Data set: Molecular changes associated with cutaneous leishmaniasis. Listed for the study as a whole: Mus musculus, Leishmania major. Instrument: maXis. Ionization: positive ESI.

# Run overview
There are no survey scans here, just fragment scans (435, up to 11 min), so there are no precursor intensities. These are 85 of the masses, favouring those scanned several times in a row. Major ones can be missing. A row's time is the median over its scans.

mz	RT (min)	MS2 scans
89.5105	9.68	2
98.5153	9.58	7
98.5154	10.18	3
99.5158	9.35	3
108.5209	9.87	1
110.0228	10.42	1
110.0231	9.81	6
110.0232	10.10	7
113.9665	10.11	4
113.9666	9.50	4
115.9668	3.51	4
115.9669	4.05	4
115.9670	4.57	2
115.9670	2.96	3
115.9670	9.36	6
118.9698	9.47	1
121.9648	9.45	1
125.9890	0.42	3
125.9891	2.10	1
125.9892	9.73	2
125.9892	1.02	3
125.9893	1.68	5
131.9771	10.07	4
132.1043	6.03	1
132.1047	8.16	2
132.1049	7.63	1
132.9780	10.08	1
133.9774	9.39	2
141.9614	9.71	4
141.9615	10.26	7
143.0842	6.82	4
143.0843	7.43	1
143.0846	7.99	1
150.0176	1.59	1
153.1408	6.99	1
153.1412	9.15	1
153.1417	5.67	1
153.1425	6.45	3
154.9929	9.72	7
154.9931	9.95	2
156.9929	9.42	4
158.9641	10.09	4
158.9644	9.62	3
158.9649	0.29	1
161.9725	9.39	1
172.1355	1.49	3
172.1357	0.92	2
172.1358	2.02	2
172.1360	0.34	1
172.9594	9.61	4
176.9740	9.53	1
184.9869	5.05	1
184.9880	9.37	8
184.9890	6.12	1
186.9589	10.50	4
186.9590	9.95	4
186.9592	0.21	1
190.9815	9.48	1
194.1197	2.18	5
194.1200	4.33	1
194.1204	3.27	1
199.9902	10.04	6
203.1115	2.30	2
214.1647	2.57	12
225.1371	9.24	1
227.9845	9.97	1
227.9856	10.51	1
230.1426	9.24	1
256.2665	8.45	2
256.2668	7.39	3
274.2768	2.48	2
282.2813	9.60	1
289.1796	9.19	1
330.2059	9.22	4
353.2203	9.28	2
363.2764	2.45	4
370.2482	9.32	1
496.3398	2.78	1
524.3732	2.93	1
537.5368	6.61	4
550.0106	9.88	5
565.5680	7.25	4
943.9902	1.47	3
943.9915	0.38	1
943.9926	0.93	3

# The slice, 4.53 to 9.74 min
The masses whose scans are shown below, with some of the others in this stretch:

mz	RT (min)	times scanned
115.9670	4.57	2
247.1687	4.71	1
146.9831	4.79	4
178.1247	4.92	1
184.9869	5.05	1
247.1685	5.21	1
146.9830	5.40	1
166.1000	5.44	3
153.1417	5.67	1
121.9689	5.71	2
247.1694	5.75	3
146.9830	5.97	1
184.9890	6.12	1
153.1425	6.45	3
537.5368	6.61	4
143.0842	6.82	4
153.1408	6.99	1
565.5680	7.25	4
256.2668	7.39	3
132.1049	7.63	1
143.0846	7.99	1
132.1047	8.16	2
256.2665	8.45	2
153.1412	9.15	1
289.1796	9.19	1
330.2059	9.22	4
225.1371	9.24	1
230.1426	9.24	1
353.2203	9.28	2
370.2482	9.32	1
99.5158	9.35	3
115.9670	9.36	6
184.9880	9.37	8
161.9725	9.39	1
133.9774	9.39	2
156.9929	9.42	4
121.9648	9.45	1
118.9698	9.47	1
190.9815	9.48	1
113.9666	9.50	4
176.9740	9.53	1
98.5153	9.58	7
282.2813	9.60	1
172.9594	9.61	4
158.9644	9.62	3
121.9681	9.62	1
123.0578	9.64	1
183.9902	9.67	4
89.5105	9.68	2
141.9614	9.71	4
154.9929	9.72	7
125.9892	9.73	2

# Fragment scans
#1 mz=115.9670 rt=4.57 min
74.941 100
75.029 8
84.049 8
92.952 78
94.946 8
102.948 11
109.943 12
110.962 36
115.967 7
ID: Reads as inorganic or metal-containing ion. Estimated probability 0.80.

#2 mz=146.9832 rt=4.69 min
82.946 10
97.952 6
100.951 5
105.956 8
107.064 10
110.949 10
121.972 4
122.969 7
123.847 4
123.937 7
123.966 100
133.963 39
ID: Reads as inorganic or metal-containing ion. Estimated probability 0.80.

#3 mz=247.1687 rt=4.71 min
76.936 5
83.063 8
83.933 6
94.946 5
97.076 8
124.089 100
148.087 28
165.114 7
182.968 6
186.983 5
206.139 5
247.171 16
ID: Ion formula probably C12H19N6+. Estimated probability 0.74.
Assigned peaks:
206.139 = C10H16N5+ loss of C2H3N
165.114 = C8H13N4+ loss of C4H6N2
148.087 = C8H10N3+ loss of C4H9N3
124.089 = C6H10N3+ loss of C6H9N3
97.076 = C5H9N2+ loss of C7H10N4

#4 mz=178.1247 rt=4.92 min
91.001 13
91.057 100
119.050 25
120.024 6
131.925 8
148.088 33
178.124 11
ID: Ion formula probably C11H16NO+. This scan alone may not settle the call. Much of the strong signal is not assigned to this ion.

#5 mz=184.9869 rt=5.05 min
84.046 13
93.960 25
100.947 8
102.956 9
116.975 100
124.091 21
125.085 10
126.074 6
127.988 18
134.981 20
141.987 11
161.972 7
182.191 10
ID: Reads as inorganic or metal-containing ion. This scan alone may not settle the call. Estimated probability 0.68.

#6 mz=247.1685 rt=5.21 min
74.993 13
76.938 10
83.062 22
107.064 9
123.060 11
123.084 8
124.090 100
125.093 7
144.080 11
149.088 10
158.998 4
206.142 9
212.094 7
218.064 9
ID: Ion formula probably C12H19N6+. This scan alone may not settle the call. Much of the strong signal is not assigned to this ion.

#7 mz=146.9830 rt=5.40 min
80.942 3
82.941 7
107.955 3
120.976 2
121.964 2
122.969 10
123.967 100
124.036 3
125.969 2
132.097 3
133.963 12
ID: Reads as inorganic or metal-containing ion. Estimated probability 0.80.

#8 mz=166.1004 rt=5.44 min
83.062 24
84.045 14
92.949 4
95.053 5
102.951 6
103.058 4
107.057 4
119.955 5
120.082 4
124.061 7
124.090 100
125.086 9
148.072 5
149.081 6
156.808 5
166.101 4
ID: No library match. No formula scored well. Losses from the precursor: C2H2O to 124.090.

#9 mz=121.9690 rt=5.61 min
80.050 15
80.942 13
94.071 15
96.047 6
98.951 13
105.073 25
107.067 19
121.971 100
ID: Reads as inorganic or metal-containing ion. This scan alone may not settle the call. Estimated probability 0.65.

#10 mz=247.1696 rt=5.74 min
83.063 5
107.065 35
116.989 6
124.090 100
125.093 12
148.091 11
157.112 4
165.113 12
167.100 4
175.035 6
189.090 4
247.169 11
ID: Ion formula probably C12H19N6+. This scan alone may not settle the call. Much of the strong signal is not assigned to this ion.

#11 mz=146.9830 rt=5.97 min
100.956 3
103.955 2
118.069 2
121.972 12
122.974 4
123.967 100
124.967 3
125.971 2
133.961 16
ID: Reads as inorganic or metal-containing ion. Estimated probability 0.80.

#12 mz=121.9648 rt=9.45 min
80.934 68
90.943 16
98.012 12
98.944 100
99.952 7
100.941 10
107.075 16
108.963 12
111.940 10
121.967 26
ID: Reads as inorganic or metal-containing ion. Estimated probability 0.80.

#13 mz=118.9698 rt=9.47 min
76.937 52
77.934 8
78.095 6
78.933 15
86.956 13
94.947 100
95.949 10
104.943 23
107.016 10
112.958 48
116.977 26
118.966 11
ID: Reads as inorganic or metal-containing ion. Estimated probability 0.80.

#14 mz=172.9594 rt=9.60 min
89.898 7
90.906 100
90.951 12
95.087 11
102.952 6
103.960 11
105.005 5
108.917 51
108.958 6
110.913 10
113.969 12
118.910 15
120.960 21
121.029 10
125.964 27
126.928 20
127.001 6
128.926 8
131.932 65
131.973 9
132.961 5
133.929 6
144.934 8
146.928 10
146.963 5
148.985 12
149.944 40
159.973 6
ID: Reads as inorganic or metal-containing ion. Estimated probability 0.80.

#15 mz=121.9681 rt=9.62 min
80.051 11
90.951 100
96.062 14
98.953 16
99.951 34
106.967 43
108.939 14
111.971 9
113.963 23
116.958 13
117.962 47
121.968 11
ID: Reads as inorganic or metal-containing ion. This scan alone may not settle the call. Estimated probability 0.63.

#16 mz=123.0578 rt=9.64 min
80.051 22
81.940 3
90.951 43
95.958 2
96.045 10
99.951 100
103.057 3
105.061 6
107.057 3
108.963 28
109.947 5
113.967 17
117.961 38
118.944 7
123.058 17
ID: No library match. No formula scored well. Losses from the precursor: HNCO to 80.051.

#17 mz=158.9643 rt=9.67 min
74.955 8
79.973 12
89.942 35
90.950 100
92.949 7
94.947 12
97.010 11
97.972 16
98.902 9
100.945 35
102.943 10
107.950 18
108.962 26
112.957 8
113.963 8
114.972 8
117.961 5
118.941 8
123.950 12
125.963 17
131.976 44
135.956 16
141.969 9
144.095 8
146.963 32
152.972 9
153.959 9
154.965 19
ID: Reads as salt cluster ion. Estimated probability 0.80.

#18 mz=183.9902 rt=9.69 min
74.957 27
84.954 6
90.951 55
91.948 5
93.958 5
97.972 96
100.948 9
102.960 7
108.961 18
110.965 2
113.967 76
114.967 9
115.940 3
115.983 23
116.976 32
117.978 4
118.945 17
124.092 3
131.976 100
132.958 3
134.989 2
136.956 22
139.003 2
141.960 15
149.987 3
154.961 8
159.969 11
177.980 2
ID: Reads as inorganic or metal-containing ion. Estimated probability 0.80.

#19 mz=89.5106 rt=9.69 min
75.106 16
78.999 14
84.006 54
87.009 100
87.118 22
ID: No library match. No formula scored well.

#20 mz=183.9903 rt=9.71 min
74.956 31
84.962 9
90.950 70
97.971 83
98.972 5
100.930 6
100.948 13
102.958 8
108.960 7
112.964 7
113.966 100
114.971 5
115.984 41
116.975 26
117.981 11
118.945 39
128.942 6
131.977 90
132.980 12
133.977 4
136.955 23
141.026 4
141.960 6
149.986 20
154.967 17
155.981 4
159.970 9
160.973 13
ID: Reads as inorganic or metal-containing ion. Estimated probability 0.80.

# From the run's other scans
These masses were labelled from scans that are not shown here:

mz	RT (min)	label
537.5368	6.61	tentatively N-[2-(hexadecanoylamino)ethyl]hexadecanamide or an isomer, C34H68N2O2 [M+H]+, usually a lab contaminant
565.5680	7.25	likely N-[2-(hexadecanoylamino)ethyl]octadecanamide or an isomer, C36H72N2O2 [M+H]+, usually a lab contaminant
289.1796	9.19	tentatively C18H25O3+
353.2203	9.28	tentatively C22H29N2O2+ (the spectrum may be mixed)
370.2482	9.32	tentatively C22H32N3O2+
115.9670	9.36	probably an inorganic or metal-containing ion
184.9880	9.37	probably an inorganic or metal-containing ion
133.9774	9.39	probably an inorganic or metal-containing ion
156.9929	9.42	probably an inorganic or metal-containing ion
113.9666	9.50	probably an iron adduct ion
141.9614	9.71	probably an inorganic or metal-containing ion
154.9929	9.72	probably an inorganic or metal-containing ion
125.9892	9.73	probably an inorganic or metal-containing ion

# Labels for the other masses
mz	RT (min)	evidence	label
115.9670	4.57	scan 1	probably an inorganic or metal-containing ion
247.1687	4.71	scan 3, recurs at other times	tentatively C12H19N6+ (perhaps background, or a peak's tail)
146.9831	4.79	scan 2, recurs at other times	probably an inorganic or metal-containing ion (perhaps background, or a peak's tail)
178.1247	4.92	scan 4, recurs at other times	tentatively C11H16NO+ (the spectrum may be mixed) (perhaps background, or a peak's tail)
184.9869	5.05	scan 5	probably an inorganic or metal-containing ion
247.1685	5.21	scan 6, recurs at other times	tentatively C12H19N6+ (the spectrum may be mixed) (perhaps background, or a peak's tail)
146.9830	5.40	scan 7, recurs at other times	probably an inorganic or metal-containing ion (perhaps background, or a peak's tail)
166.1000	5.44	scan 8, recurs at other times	unassigned (perhaps background, or a peak's tail)
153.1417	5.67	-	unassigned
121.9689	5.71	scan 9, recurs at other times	probably an inorganic or metal-containing ion (perhaps background, or a peak's tail)
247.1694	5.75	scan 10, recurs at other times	tentatively C12H19N6+ (the spectrum may be mixed) (perhaps background, or a peak's tail)
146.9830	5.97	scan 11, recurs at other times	probably an inorganic or metal-containing ion (perhaps background, or a peak's tail)
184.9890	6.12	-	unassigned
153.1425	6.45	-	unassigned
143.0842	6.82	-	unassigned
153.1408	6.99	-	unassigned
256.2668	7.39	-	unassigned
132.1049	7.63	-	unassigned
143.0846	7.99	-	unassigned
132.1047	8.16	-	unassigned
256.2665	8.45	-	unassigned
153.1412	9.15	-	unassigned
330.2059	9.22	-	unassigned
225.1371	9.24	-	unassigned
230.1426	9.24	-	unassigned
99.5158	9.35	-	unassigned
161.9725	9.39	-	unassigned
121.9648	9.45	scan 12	probably an inorganic or metal-containing ion
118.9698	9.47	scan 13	probably an inorganic or metal-containing ion
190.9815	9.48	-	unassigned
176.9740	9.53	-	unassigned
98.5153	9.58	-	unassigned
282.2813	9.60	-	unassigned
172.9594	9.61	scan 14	probably an inorganic or metal-containing ion
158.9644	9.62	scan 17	probably a salt cluster ion
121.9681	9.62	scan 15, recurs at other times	probably an inorganic or metal-containing ion (perhaps background, or a peak's tail)
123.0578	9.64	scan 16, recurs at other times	unassigned (perhaps background, or a peak's tail)
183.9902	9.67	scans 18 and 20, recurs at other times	probably an inorganic or metal-containing ion (perhaps background, or a peak's tail)
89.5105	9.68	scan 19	unassigned